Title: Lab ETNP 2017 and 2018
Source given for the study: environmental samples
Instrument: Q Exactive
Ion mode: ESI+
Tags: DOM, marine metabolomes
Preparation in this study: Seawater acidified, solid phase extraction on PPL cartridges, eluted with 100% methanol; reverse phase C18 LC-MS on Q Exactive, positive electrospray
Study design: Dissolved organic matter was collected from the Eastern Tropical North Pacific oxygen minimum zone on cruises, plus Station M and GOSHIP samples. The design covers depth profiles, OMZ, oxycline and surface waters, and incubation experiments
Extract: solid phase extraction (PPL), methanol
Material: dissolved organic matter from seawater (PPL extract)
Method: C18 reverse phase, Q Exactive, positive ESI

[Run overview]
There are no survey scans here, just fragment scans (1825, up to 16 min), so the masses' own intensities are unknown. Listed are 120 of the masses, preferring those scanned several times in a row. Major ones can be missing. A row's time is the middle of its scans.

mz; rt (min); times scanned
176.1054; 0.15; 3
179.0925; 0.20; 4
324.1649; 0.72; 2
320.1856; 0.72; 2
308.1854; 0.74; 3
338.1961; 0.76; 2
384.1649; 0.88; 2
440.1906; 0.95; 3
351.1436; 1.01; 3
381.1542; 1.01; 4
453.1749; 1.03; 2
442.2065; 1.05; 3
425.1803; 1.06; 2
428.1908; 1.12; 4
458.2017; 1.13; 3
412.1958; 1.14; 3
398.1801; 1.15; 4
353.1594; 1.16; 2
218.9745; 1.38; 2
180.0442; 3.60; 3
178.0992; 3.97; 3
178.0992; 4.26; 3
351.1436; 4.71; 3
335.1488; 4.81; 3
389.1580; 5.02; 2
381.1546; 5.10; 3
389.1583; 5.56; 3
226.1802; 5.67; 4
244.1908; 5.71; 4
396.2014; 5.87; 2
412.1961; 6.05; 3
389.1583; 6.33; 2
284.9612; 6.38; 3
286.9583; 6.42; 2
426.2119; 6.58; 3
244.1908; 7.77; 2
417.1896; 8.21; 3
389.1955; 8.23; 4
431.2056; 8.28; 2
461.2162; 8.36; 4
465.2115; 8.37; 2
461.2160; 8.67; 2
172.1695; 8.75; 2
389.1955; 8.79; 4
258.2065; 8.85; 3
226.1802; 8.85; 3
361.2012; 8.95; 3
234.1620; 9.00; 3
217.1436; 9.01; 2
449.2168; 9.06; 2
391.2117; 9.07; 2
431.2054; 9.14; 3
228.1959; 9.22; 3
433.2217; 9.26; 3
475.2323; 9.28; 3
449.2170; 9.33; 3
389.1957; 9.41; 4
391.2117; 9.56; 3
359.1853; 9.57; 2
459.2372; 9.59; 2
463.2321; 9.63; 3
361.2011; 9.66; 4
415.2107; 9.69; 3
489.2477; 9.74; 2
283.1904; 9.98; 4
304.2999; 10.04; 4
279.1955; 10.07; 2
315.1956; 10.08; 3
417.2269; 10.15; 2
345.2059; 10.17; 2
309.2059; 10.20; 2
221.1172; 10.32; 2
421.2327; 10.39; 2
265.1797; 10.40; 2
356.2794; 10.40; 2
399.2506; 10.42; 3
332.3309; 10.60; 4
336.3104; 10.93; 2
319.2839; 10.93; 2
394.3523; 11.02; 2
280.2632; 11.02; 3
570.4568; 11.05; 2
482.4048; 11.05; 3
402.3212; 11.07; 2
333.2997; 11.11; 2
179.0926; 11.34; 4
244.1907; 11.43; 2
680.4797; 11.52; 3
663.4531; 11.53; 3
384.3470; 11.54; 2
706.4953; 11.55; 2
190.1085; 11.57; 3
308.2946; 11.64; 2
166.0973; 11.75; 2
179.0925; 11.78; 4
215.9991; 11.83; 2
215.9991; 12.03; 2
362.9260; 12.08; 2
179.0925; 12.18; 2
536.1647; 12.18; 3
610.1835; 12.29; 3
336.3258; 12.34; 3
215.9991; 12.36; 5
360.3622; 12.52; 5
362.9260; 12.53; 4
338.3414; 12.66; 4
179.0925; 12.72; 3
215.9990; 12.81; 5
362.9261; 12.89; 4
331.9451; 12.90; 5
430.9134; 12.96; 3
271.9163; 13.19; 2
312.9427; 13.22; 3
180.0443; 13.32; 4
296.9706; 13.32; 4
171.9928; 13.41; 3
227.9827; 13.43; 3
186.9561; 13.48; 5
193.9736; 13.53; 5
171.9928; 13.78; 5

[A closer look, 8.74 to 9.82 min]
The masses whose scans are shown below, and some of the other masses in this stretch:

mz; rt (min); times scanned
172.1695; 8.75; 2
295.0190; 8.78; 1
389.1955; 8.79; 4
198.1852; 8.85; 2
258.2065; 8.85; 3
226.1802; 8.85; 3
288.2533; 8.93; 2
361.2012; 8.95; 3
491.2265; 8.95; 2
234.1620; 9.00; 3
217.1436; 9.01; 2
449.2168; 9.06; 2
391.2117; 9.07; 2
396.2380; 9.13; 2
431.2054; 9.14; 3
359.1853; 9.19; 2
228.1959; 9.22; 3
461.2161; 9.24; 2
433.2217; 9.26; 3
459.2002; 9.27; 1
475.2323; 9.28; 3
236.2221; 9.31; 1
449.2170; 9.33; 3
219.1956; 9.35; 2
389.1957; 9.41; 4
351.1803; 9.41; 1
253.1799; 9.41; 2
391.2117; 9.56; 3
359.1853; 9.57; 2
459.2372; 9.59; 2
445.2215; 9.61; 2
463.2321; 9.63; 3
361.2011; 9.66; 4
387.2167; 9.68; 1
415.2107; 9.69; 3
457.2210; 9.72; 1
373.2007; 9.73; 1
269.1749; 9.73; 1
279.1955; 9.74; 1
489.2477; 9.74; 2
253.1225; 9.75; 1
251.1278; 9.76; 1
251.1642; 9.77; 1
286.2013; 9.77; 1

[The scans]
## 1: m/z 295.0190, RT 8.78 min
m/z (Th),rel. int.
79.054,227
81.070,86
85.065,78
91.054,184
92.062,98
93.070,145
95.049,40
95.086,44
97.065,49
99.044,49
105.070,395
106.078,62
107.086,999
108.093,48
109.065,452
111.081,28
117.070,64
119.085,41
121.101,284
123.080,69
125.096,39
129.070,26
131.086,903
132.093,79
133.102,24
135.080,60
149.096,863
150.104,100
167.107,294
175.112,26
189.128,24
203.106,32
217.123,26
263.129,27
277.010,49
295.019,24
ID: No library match. No formula scored well. Fragments with one fitting formula: 93.070 C7H9+, 91.054 C7H7+, 85.065 C5H9O+, 81.070 C6H9+, 79.054 C6H7+. Possible markers: 91.054 (benzyl or tropylium).

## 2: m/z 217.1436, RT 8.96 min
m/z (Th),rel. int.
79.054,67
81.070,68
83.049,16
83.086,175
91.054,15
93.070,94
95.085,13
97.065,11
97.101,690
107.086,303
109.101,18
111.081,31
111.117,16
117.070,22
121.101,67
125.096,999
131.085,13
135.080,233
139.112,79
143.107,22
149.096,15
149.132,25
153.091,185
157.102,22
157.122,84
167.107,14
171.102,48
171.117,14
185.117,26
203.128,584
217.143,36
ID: Likely Dimethyl azelate, COC(=O)CCCCCCCC(=O)OC (C11H20O4, [M+H]+). Confidence 0.71.
Structure candidates for C11H20O4 [M+H]+, most likely first:
Dimethyl azelate, COC(=O)CCCCCCCC(=O)OC: 71%
10-Methoxy-10-oxodecanoic acid, COC(=O)CCCCCCCCC(=O)O: 4%
other: 25%
Fragment ions:
217.143 precursor
203.128 C10H19O4+ (CH2 lost)
171.102 C9H15O3+ (C2H6O lost)
157.122 C9H17O2+ (*CCCCCCCC(=O)OC)
153.091 C9H13O2+
139.112 C9H15O+ (C2H6O3 lost)
135.080 C9H11O+
125.096 C8H13O+ (C3H8O3 lost)
121.101 C9H13+
107.086 C8H11+
97.101 C7H13+
93.070 C7H9+
83.086 C6H11+
81.070 C6H9+
79.054 C6H7+

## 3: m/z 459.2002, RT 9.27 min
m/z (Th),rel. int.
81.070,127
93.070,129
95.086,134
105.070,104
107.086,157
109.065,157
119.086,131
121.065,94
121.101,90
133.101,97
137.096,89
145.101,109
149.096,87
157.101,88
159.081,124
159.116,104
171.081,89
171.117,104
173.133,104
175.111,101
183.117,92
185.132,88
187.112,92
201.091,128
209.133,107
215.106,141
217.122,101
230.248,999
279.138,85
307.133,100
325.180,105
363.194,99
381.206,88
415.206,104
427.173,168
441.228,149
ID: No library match. No formula scored well. Neutral losses: CH4O to 427.173. Fragments with one fitting formula: 173.133 C13H17+, 171.117 C13H15+, 159.116 C12H15+, 157.101 C12H13+, 149.096 C10H13O+, 145.101 C11H13+, 137.096 C9H13O+, 133.101 C10H13+, 121.101 C9H13+, 121.065 C8H9O+, 119.086 C9H11+, 109.065 C7H9O+, 107.086 C8H11+, 105.070 C8H9+, 95.086 C7H11+, 93.070 C7H9+, 81.070 C6H9+.

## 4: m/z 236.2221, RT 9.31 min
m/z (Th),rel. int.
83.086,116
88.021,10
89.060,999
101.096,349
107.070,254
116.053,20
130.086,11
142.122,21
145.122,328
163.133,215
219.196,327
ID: Likely 1-[2-(2-butoxyethoxy)ethoxy]butane, CCCCOCCOCCOCCCC (C12H26O3, [M+NH4]+). Confidence 0.80. Likely class: Organooxygen compounds.
Structure candidates for C12H26O3 [M+NH4]+, most likely first:
1-[2-(2-butoxyethoxy)ethoxy]butane, CCCCOCCOCCOCCCC: 80%
other: 20%
Fragment ions:
219.196 C12H27O3+ (NH3 lost)
163.133 C8H19O3+ (*OCCOCCOCCCC)
107.070 C4H11O3+
101.096 C6H13O+ (*CCOCCCC)
83.086 C6H11+

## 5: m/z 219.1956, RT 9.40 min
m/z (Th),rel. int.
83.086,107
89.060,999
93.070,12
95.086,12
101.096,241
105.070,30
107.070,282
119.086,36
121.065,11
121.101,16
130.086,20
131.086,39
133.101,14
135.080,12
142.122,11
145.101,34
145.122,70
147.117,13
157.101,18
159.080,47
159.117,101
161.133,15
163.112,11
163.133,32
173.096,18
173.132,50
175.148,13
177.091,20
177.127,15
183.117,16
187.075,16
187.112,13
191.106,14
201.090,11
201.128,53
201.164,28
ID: Comes out with scan 4, and the two masses fit one molecule, C12H26O3, as [M+NH4]+ there and [M+H]+ here. [M+H]+ of C12H26O3; a weak lead is 1-[2-(2-butoxyethoxy)ethoxy]butane, CCCCOCCOCCOCCCC or something close to it. Confidence 0.51.
Fragment ions:
145.122 C8H17O2+ (C4H10O lost)
107.070 C4H11O3+
101.096 C6H13O+
83.086 C6H11+

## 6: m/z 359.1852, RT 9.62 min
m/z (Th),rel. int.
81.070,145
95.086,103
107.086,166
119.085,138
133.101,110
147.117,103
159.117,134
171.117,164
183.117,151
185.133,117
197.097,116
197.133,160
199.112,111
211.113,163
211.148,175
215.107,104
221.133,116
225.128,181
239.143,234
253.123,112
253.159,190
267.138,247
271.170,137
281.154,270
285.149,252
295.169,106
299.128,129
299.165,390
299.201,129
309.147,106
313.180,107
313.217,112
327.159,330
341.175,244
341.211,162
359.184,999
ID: Composition C21H27O5+; not identified further. Confidence 1.00.
Fragment ions:
359.184 precursor
341.175 C21H25O4+ (H2O lost)
327.159 C20H23O4+ (CH4O lost)
313.180 C20H25O3+ (CH2O2 lost)
309.147 C20H21O3+
299.165 C19H23O3+ (C2H4O2 lost)
299.128 C18H19O4+ (C3H8O lost)
295.169 C20H23O2+ (CH2O2 + H2O lost)
285.149 C18H21O3+ (C3H6O2 lost)
281.154 C19H21O2+ (C2H6O3 lost)
271.170 C18H23O2+ (C3H4O3 lost)
267.138 C18H19O2+ (C3H8O3 lost)
253.159 C18H21O+
253.123 C17H17O2+
239.143 C17H19O+
225.128 C16H17O+
221.133 C17H17+
215.107 C14H15O2+
211.148 C16H19+
199.112 C14H15O+
197.133 C15H17+
197.097 C14H13O+
185.133 C14H17+
183.117 C14H15+
171.117 C13H15+
159.117 C12H15+
147.117 C11H15+
133.101 C10H13+
119.085 C9H11+
107.086 C8H11+
95.086 C7H11+
81.070 C6H9+

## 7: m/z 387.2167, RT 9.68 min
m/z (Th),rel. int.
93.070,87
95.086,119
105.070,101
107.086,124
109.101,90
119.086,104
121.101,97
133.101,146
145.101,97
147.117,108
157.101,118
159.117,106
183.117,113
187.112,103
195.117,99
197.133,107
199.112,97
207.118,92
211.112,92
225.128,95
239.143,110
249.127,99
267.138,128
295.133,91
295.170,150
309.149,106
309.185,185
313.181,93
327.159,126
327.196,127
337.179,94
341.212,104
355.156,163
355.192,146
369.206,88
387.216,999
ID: Composition C23H31O5+; not identified further. Confidence 1.00.
Fragment ions:
387.216 precursor
369.206 C23H29O4+ (H2O lost)
355.192 C22H27O4+ (CH4O lost)
341.212 C22H29O3+ (CH2O2 lost)
337.179 C22H25O3+
327.196 C21H27O3+ (C2H4O2 lost)
327.159 C20H23O4+ (C3H8O lost)
313.181 C20H25O3+ (C3H6O2 lost)
309.185 C21H25O2+ (C2H6O3 lost)
309.149 C20H21O3+
295.170 C20H23O2+ (C3H8O3 lost)
267.138 C18H19O2+
239.143 C17H19O+
225.128 C16H17O+
211.112 C15H15O+
207.118 C16H15+
199.112 C14H15O+
197.133 C15H17+
195.117 C15H15+
187.112 C13H15O+
183.117 C14H15+
159.117 C12H15+
157.101 C12H13+
147.117 C11H15+
145.101 C11H13+
133.101 C10H13+
121.101 C9H13+
119.086 C9H11+
109.101 C8H13+
107.086 C8H11+
105.070 C8H9+
95.086 C7H11+
93.070 C7H9+

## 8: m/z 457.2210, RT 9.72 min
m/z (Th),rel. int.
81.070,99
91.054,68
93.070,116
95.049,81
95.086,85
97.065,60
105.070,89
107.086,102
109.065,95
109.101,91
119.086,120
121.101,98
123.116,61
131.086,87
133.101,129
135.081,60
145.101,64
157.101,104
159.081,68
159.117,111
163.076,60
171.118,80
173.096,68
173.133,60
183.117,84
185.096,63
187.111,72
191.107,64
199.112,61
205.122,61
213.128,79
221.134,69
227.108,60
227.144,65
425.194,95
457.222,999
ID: Best ion formula, uncertain: C26H33O7+. This ion alone may not settle the call. Confidence 0.87.
Fragment ions:
457.222 precursor
213.128 C15H17O+
205.122 C13H17O2+
199.112 C14H15O+
191.107 C12H15O2+
187.111 C13H15O+
185.096 C13H13O+
183.117 C14H15+
173.133 C13H17+
173.096 C12H13O+
171.118 C13H15+
163.076 C10H11O2+
159.117 C12H15+
159.081 C11H11O+
157.101 C12H13+
145.101 C11H13+
135.081 C9H11O+
133.101 C10H13+
131.086 C10H11+
123.116 C9H15+
121.101 C9H13+
119.086 C9H11+
109.101 C8H13+
109.065 C7H9O+
107.086 C8H11+
105.070 C8H9+
97.065 C6H9O+
95.086 C7H11+
95.049 C6H7O+
93.070 C7H9+
91.054 C7H7+
81.070 C6H9+

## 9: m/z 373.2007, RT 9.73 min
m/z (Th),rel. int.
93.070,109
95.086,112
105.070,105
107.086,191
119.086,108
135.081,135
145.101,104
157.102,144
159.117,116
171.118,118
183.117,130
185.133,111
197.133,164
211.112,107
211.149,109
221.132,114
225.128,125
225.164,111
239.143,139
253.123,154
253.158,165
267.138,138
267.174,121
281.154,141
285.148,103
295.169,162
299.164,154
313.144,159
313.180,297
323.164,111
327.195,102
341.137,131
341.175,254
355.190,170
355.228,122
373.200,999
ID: Composition C22H29O5+; not identified further. Confidence 1.00.
Fragment ions:
373.200 precursor
355.190 C22H27O4+ (H2O lost)
341.175 C21H25O4+ (CH4O lost)
327.195 C21H27O3+ (CH2O2 lost)
323.164 C21H23O3+
313.180 C20H25O3+ (C2H4O2 lost)
313.144 C19H21O4+ (C3H8O lost)
299.164 C19H23O3+ (C3H6O2 lost)
295.169 C20H23O2+ (C2H6O3 lost)
285.148 C18H21O3+ (C4H8O2 lost)
281.154 C19H21O2+ (C3H8O3 lost)
267.174 C19H23O+
267.138 C18H19O2+
253.158 C18H21O+
253.123 C17H17O2+
239.143 C17H19O+
225.164 C17H21+
225.128 C16H17O+
221.132 C17H17+
211.149 C16H19+
211.112 C15H15O+
197.133 C15H17+
185.133 C14H17+
183.117 C14H15+
171.118 C13H15+
159.117 C12H15+
157.102 C12H13+
145.101 C11H13+
135.081 C9H11O+
119.086 C9H11+
107.086 C8H11+
105.070 C8H9+
95.086 C7H11+
93.070 C7H9+

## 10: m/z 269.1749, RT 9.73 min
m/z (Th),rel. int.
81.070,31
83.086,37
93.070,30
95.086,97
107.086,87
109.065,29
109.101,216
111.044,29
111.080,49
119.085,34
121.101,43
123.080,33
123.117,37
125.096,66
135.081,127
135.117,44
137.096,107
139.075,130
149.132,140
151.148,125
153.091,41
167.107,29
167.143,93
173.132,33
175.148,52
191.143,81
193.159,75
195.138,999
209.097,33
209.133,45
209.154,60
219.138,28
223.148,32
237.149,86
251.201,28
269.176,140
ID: Ion C15H25O4+, likely [M+H]+ of C15H24O4; structure open. Confidence 0.91.
Fragment ions:
269.176 precursor
237.149 C14H21O3+ (CH4O lost)
209.154 C13H21O2+ (C2H4O2 lost)
195.138 C12H19O2+ (C3H6O2 lost)
193.159 C13H21O+ (C2H4O3 lost)
191.143 C13H19O+ (C2H6O3 lost)
175.148 C13H19+ (C2H6O4 lost)
167.143 C11H19O+
153.091 C9H13O2+
151.148 C11H19+
149.132 C11H17+
139.075 C8H11O2+
137.096 C9H13O+
135.117 C10H15+
135.081 C9H11O+
125.096 C8H13O+
121.101 C9H13+
111.080 C7H11O+
109.101 C8H13+
107.086 C8H11+
95.086 C7H11+

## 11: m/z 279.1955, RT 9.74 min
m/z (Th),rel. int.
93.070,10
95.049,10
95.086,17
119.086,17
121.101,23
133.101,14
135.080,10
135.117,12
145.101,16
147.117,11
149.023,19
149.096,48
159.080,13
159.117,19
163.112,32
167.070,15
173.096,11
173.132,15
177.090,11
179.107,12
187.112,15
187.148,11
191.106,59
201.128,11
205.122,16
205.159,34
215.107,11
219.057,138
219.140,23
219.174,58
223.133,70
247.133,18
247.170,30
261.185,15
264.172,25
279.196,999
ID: Ion C17H27O3+, likely [M+H]+ of C17H26O3; structure open. Confidence 0.89.
Fragment ions:
279.196 precursor
264.172 C16H24O3+•
261.185 C17H25O2+ (H2O lost)
247.170 C16H23O2+ (CH4O lost)
223.133 C13H19O3+ (C4H8 lost)
219.174 C15H23O+ (C2H4O2 lost)
205.159 C14H21O+ (C3H6O2 lost)
205.122 C13H17O2+ (C4H10O lost)
201.128 C14H17O+
191.106 C12H15O2+ (C5H12O lost)
187.148 C14H19+ (C3H8O3 lost)
179.107 C11H15O2+
177.090 C11H13O2+
173.132 C13H17+
167.070 C9H11O3+
163.112 C11H15O+
159.117 C12H15+
149.096 C10H13O+
147.117 C11H15+
145.101 C11H13+
135.117 C10H15+
135.080 C9H11O+
133.101 C10H13+
121.101 C9H13+
119.086 C9H11+
95.086 C7H11+
95.049 C6H7O+
93.070 C7H9+

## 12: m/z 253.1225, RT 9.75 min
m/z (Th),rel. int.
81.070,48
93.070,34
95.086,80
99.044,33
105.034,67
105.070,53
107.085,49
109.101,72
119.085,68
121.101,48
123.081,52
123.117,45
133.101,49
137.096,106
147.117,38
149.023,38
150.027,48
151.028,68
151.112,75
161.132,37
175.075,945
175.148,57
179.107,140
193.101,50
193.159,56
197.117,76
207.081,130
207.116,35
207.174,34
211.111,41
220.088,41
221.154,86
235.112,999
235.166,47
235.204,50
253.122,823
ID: Composition C17H17O2+; not identified further. Confidence 1.00.
Fragment ions:
253.122 precursor
235.112 C17H15O+ (H2O lost)
211.111 C15H15O+ (C2H2O lost)
207.081 C15H11O+ (C2H6O lost)
193.101 C15H13+ (C2H4O2 lost)
175.075 C11H11O2+ (C6H6 lost)
137.096 C9H13O+
133.101 C10H13+
123.081 C8H11O+
121.101 C9H13+
119.085 C9H11+
107.085 C8H11+
105.070 C8H9+
105.034 C7H5O+
95.086 C7H11+
81.070 C6H9+

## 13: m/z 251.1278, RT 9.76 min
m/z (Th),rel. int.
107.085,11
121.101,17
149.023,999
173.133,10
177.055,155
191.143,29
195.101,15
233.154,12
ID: Ion C14H19O4+, likely [M+H]+ of C14H18O4; structure open. Confidence 0.99.
Fragment ions:
177.055 C10H9O3+ (C4H10O lost)
149.023 C8H5O3+

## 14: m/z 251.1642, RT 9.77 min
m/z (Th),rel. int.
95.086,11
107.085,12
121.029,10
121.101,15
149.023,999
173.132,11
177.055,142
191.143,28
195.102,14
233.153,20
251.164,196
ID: Composition C15H23O3+; not identified further. A better scan would help confirm this. Some main peaks are unassigned, so the spectrum may be mixed.

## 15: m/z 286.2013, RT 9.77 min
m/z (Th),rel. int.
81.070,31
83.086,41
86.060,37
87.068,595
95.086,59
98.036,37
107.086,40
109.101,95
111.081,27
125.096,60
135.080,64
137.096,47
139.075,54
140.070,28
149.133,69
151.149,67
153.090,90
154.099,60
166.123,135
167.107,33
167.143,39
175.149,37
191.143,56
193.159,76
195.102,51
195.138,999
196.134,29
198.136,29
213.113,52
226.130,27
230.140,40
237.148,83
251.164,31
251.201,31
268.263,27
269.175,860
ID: Comes out with scan 10, and the two masses fit one molecule, C15H24O4, as [M+H]+ there and [M+NH4]+ here. The ion is then C15H28NO4+.
Fragment ions:
269.175 C15H25O4+ (NH3 lost)
237.148 C14H21O3+
195.138 C12H19O2+ (C3H9NO2 lost)
193.159 C13H21O+ (C2H7NO3 lost)
191.143 C13H19O+
166.123 C10H16NO+
153.090 C9H13O2+
151.149 C11H19+
149.133 C11H17+
139.075 C8H11O2+
137.096 C9H13O+
135.080 C9H11O+
125.096 C8H13O+
109.101 C8H13+
95.086 C7H11+
83.086 C6H11+

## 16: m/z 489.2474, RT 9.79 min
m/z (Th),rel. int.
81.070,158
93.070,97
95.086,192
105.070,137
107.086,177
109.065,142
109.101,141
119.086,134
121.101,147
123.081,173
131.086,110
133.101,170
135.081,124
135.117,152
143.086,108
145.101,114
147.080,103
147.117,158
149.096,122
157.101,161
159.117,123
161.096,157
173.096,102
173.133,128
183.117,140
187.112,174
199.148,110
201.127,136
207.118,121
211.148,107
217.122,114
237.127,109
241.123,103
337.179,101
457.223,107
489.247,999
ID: Composition C27H37O8+; not identified further. Confidence 0.95.
Fragment ions:
489.247 precursor
457.223 C26H33O7+ (CH4O lost)
337.179 C22H25O3+
241.123 C16H17O2+
237.127 C17H17O+
217.122 C14H17O2+
211.148 C16H19+
201.127 C14H17O+
199.148 C15H19+
187.112 C13H15O+
183.117 C14H15+
173.133 C13H17+
173.096 C12H13O+
161.096 C11H13O+
159.117 C12H15+
157.101 C12H13+
149.096 C10H13O+
147.117 C11H15+
147.080 C10H11O+
145.101 C11H13+
143.086 C11H11+
135.117 C10H15+
135.081 C9H11O+
133.101 C10H13+
131.086 C10H11+
123.081 C8H11O+
121.101 C9H13+
119.086 C9H11+
109.101 C8H13+
109.065 C7H9O+
107.086 C8H11+
105.070 C8H9+
95.086 C7H11+
93.070 C7H9+
81.070 C6H9+

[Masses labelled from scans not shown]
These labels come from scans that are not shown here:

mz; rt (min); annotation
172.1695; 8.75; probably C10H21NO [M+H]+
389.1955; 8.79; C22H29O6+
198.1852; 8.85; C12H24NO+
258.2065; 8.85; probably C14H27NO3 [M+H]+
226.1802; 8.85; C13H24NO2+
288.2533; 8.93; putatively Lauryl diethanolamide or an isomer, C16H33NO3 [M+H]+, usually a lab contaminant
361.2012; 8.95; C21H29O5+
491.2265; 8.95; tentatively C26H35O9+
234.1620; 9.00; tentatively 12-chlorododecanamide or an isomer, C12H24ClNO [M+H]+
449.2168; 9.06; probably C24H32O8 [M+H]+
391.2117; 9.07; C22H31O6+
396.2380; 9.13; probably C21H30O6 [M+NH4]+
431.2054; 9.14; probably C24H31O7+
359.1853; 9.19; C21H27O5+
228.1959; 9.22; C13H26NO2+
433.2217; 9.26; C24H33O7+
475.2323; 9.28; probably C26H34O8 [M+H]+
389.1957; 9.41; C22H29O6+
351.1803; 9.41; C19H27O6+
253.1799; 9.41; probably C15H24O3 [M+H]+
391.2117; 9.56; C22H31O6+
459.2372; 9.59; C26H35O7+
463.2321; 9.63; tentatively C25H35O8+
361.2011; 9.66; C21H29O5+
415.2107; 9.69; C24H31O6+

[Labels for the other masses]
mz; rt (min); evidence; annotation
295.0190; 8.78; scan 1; unknown
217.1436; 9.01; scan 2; likely Dimethyl azelate, C11H20O4 [M+H]+
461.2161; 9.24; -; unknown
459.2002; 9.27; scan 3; unknown
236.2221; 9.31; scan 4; likely 1-[2-(2-butoxyethoxy)ethoxy]butane, C12H26O3 [M+NH4]+, usually a lab contaminant
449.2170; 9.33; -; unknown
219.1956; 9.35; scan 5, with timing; probably [M+H]+ of the molecule that gives 236.2221 (likely 1-[2-(2-butoxyethoxy)ethoxy]butane), usually a lab contaminant
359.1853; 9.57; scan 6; C21H27O5+
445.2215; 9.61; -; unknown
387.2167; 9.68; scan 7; C23H31O5+
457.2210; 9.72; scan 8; tentatively C26H33O7+
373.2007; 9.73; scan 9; C22H29O5+
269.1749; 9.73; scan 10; probably C15H24O4 [M+H]+
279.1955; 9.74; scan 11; probably C17H26O3 [M+H]+
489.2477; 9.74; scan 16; C27H37O8+
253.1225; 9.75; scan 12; C17H17O2+
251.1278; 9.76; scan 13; probably C14H18O4 [M+H]+
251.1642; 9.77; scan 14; probably C15H23O3+ (the spectrum may be mixed)
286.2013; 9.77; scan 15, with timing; probably [M+NH4]+ of the molecule that gives 269.1749 (C15H24O4)

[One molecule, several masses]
- At 9.31 min, 2 masses probably come from one molecule, likely 1-[2-(2-butoxyethoxy)ethoxy]butane (C12H26O3), usually a lab contaminant: 236.2221 [M+NH4]+ and 219.1956 [M+H]+.
- At 9.73 min, 2 masses probably come from one molecule, C15H24O4: 269.1749 [M+H]+ and 286.2013 [M+NH4]+.